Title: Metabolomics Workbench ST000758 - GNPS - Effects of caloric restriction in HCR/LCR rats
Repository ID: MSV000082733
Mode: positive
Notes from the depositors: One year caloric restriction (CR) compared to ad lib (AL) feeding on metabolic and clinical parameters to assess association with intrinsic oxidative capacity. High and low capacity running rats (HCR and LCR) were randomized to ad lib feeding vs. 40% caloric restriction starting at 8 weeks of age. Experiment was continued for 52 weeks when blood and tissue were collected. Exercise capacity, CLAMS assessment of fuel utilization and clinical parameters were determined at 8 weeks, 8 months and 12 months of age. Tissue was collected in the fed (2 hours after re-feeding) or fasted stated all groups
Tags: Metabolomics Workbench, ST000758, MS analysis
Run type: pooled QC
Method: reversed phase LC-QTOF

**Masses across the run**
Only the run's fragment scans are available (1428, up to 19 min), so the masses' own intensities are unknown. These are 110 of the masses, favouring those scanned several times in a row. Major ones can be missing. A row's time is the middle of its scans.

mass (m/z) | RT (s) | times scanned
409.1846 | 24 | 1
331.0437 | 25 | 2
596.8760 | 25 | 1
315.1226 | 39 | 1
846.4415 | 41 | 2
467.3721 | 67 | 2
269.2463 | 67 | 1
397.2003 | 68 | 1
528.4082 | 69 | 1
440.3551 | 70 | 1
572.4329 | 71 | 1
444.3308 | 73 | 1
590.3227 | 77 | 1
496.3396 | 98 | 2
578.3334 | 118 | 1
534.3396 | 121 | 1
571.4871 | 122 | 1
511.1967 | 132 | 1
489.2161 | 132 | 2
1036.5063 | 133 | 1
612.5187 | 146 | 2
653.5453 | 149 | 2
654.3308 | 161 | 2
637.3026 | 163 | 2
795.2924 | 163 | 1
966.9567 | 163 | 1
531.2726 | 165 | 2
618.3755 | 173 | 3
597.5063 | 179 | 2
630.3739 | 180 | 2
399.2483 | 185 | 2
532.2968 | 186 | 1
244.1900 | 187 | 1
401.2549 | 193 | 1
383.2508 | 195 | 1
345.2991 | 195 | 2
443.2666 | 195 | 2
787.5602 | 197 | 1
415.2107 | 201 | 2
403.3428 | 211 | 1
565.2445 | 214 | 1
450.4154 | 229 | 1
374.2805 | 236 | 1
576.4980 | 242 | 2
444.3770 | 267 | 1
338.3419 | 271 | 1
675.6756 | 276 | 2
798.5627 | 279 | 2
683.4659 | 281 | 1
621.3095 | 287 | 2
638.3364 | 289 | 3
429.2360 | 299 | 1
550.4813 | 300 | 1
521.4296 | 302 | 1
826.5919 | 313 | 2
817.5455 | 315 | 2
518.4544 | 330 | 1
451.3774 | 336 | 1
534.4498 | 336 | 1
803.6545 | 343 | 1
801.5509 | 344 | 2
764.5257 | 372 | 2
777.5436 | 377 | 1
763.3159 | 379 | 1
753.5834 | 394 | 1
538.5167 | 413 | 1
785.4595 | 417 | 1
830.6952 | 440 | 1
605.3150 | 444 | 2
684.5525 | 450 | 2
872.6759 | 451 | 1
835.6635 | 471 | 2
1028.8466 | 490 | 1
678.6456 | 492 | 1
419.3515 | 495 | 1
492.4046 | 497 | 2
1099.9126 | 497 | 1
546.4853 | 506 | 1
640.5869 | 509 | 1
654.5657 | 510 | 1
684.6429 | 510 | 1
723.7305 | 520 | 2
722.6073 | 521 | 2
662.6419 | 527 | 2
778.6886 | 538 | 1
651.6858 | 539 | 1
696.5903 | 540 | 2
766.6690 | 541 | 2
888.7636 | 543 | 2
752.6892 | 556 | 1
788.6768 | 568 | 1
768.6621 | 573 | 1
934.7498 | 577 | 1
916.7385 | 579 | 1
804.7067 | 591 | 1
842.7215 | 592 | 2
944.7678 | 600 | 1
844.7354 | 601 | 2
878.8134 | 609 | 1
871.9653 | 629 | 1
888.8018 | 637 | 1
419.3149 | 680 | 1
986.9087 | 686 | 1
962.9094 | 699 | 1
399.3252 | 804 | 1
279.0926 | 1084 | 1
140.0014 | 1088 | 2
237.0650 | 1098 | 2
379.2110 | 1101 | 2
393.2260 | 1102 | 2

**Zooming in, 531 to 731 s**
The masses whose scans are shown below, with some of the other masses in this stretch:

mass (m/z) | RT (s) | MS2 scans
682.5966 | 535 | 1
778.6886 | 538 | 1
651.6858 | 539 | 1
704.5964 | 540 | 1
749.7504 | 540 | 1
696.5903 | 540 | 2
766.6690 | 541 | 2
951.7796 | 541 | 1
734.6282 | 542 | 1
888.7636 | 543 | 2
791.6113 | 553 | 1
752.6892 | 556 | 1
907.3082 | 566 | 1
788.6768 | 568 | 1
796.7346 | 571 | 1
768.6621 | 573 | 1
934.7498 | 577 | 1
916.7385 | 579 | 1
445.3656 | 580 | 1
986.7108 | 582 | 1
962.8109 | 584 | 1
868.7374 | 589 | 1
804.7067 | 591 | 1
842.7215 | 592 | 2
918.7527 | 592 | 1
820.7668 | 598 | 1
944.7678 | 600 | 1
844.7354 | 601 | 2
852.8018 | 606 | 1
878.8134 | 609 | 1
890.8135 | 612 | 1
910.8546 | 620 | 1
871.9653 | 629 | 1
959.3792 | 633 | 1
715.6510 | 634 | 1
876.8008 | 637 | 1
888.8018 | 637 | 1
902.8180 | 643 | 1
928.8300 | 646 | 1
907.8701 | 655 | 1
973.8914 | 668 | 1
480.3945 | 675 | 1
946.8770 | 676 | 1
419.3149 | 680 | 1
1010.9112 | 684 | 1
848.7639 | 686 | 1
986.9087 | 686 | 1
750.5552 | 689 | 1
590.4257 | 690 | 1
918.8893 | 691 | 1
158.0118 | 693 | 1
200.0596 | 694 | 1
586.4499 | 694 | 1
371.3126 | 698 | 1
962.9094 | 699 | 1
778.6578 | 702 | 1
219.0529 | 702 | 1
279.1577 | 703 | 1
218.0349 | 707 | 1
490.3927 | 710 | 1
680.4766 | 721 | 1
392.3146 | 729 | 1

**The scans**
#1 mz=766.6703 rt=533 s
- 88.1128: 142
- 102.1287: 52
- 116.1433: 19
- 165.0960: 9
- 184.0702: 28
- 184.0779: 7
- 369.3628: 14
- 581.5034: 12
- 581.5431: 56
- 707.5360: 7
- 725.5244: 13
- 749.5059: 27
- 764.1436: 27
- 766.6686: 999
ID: Small ions: 116.1433 C7H18N+, 102.1287 C6H16N+, 88.1128 C5H14N+. No confident formula. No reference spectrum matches.

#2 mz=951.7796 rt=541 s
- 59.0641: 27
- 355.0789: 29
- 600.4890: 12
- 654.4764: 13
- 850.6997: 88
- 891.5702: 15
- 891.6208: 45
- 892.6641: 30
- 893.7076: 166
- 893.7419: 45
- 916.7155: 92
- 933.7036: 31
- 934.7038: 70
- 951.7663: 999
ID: Best ion formula, uncertain: C59H103N2O7+. This ion alone may not settle the call.

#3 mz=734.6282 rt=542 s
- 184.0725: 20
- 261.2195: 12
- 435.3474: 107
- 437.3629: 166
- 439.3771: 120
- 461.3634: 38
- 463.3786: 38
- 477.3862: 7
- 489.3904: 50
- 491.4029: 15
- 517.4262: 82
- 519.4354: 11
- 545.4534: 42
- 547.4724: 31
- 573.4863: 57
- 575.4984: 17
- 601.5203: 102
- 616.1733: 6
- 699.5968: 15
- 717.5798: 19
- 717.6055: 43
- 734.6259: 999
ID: Level 3: TG 42:3 | C45H80O6 | [M+NH4]+. Only the total of carbons and double bonds is known.

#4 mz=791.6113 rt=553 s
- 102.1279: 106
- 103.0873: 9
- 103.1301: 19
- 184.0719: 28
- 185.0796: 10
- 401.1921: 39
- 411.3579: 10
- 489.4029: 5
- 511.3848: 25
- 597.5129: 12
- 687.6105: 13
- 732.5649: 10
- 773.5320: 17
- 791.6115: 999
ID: Best ion formula, uncertain: C49H84NaO6+. This ion alone may not settle the call.

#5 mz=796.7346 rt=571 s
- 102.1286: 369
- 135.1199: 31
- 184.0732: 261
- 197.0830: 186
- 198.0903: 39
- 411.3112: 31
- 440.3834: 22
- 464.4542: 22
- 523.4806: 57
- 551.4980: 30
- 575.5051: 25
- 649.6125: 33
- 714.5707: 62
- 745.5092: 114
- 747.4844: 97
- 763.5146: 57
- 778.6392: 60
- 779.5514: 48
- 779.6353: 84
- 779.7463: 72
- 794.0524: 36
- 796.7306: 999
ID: Small ions: 102.1286 C6H16N+. No confident formula. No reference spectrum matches.

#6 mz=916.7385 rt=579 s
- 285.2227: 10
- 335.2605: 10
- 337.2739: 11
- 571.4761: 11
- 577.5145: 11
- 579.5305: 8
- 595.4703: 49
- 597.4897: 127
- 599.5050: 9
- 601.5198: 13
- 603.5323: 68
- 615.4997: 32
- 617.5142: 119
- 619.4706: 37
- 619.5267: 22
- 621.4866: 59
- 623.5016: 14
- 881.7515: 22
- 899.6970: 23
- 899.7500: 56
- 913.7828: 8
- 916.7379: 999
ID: Lipid: TG 56:10 (C59H94O6, [M+NH4]+). Only the total of carbons and double bonds is known.

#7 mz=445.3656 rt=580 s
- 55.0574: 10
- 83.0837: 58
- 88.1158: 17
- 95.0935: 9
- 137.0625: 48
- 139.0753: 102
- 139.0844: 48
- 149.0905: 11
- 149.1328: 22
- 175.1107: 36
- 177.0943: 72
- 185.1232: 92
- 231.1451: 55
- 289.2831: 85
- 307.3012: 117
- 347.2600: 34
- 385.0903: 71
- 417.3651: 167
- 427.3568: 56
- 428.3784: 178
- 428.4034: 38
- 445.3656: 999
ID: Mass differences fit H2O to 427.3568. Best ion formula, uncertain: C29H49O3+. A better scan would help confirm this.

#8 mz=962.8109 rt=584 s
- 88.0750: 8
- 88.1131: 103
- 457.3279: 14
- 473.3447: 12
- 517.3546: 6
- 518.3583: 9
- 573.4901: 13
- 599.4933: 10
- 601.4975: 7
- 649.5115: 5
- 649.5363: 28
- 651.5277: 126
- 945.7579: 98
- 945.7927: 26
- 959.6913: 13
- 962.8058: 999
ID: Small ions: 88.1131 C5H14N+, 88.0750 C4H10NO+. No confident formula. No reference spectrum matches.

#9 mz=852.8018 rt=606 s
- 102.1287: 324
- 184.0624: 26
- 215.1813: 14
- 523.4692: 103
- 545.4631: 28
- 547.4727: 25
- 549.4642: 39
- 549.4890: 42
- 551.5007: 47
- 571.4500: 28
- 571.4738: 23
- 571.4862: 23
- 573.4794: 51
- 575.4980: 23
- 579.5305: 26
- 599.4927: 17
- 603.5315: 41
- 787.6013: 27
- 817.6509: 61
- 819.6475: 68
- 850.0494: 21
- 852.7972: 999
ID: Best ion formula, uncertain: C53H106NO6+.

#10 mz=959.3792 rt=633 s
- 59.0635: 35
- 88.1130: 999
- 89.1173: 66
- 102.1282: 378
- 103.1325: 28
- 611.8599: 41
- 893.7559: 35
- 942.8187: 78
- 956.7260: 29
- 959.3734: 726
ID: Small ions: 102.1282 C6H16N+, 88.1130 C5H14N+. No confident formula. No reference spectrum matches.

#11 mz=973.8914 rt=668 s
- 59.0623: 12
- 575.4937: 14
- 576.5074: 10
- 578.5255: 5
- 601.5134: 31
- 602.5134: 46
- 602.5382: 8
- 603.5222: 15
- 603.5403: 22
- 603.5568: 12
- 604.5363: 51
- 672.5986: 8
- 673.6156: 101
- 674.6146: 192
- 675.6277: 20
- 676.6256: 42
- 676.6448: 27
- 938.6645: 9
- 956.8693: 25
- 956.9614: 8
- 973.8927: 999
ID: Mass differences fit NH3 to 956.8693. Best ion formula, uncertain: C62H118NO6+. The selected precursor is its M+1 isotope peak.

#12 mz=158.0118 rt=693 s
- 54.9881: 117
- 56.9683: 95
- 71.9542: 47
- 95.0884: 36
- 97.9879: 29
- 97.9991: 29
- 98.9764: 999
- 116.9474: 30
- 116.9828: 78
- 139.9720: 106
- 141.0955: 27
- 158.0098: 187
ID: Reads as inorganic or metal-containing ion.

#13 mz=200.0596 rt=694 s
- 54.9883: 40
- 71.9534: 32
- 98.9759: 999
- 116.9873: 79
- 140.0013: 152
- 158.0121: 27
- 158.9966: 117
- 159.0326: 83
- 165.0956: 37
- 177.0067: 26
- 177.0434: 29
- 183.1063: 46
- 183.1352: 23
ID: Reads as calcium adduct ion (CaC7H14NO3+).

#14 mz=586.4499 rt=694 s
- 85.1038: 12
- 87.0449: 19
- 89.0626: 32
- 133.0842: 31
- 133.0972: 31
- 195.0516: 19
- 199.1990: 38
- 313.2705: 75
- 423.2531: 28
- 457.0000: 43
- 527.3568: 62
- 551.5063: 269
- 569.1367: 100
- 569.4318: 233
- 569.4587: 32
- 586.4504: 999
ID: Small ions: 133.0972 C5H13N2O2+, 87.0449 C4H7O2+. No confident formula. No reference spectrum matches.

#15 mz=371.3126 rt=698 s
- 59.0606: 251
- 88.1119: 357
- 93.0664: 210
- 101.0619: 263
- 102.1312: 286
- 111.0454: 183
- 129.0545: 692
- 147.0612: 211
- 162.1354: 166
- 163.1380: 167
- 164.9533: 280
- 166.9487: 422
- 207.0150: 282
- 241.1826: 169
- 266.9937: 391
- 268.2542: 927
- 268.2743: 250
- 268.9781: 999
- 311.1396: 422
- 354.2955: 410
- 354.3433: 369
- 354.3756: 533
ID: Small ions: 88.1119 C5H14N+, 59.0606 C2H7N2+. No confident formula. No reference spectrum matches.

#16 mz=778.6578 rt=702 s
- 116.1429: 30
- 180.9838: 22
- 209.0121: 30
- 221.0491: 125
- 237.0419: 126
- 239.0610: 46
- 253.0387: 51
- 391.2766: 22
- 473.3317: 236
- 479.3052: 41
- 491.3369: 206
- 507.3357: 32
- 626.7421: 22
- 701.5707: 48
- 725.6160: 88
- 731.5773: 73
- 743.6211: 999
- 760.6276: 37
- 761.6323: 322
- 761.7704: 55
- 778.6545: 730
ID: Mass differences fit NH3 to 761.6323, H2O + NH3 to 743.6211. No confident formula. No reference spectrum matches.

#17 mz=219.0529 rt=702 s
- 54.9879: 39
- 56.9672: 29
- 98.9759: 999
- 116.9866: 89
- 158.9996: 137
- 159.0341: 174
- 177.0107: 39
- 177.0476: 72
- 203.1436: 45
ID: Reads as metal adduct ion.

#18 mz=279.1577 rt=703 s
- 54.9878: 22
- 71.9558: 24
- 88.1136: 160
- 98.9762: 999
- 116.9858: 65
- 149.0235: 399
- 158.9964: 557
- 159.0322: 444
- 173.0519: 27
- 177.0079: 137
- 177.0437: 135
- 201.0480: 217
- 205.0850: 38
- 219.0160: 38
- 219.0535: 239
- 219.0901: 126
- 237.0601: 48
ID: Reads as calcium adduct ion (CaC10H27N2O4+).

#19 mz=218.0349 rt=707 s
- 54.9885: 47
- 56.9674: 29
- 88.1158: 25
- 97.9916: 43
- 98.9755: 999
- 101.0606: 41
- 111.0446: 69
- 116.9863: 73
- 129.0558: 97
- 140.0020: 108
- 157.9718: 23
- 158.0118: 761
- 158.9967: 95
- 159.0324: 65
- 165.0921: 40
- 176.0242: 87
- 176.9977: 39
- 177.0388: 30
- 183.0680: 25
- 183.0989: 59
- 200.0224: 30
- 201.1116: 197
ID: Reads as calcium adduct ion (CaC6H12NO5+).

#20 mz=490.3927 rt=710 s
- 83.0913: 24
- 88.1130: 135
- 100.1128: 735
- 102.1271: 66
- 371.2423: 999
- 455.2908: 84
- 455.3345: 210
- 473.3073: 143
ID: Small ions: 102.1271 C6H16N+, 100.1128 C6H14N+, 88.1130 C5H14N+. No confident formula. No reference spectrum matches.

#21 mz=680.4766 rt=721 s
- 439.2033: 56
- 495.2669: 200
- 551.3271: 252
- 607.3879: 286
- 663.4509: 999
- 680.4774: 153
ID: Mass differences fit NH3 to 663.4509. [M+NH4]+ of C42H63O4P; probably Tris(2,4-di-tert-butylphenyl)phosphate, CC(C)(C)c1ccc(OP(=O)(Oc2ccc(C(C)(C)C)cc2C(C)(C)C)Oc2ccc(C(C)(C)C)cc2C(C)(C)C)c(C(C)(C)C)c1 or a near isomer. Likely class: Organic phosphoric acids and derivatives.
Ranked candidates for C42H63O4P [M+NH4]+:
  Tris(2,4-di-tert-butylphenyl)phosphate, CC(C)(C)c1ccc(OP(=O)(Oc2ccc(C(C)(C)C)cc2C(C)(C)C)Oc2ccc(C(C)(C)C)cc2C(C)(C)C)c(C(C)(C)C)c1 36%
  tris(3,5-ditert-butylphenyl) phosphate, CC(C)(C)c1cc(OP(=O)(Oc2cc(C(C)(C)C)cc(C(C)(C)C)c2)Oc2cc(C(C)(C)C)cc(C(C)(C)C)c2)cc(C(C)(C)C)c1 4%
  other 60%

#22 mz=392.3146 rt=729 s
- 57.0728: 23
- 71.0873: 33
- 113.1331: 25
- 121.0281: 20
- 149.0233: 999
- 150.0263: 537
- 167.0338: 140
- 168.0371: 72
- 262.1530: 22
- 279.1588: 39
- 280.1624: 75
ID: Best ion formula, uncertain: C24H42NO3+. The call may need more than this one scan.

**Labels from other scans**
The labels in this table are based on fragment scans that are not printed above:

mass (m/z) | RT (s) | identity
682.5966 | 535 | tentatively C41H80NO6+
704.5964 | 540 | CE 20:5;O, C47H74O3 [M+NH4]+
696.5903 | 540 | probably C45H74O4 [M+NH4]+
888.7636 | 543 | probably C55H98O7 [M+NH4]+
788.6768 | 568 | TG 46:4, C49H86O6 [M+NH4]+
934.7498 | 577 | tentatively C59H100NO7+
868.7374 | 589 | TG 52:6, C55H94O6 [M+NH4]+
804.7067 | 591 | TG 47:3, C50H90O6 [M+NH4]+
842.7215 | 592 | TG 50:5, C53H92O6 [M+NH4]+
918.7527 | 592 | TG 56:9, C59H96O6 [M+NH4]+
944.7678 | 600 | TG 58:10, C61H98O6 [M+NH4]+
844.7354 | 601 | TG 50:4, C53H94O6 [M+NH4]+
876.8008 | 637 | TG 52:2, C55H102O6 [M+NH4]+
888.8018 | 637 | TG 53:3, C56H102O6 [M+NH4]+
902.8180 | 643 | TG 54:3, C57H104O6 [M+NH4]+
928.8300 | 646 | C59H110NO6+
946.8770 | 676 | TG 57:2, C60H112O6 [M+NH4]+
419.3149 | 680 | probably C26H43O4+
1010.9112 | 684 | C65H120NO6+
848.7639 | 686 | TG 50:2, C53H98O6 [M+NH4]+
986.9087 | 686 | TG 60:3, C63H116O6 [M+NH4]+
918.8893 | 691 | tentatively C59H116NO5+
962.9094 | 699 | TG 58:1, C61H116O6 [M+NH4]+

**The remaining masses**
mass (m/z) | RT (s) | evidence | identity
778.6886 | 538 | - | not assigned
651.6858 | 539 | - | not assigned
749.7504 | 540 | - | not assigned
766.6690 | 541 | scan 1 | not assigned
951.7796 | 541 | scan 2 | tentatively C59H103N2O7+
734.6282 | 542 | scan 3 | TG 42:3, C45H80O6 [M+NH4]+
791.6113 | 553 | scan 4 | tentatively C49H84NaO6+
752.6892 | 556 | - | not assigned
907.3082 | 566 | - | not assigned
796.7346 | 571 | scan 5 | not assigned
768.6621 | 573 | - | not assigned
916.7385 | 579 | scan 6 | TG 56:10, C59H94O6 [M+NH4]+
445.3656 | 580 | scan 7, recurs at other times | tentatively C29H49O3+ (perhaps background, or a peak's tail)
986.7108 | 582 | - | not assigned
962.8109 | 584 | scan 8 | not assigned
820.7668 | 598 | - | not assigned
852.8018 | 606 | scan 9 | tentatively C53H106NO6+
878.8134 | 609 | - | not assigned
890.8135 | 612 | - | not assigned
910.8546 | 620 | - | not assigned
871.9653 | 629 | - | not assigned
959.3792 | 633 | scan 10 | not assigned
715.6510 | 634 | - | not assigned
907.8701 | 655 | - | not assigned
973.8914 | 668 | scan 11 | perhaps an isotope peak of C62H118NO6+
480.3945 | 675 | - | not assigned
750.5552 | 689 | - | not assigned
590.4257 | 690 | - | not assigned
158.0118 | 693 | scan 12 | probably an inorganic or metal-containing ion
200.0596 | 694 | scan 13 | probably a calcium adduct ion
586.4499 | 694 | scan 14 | not assigned
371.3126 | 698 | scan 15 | not assigned
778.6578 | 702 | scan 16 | not assigned
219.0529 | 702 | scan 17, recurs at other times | probably a metal adduct ion (perhaps background, or a peak's tail)
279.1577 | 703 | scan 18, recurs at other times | probably a calcium adduct ion (perhaps background, or a peak's tail)
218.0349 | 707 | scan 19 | probably a calcium adduct ion
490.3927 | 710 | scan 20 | not assigned
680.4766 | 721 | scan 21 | likely Tris(2,4-di-tert-butylphenyl)phosphate or an isomer, C42H63O4P [M+NH4]+, usually a lab contaminant
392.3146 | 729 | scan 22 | tentatively C24H42NO3+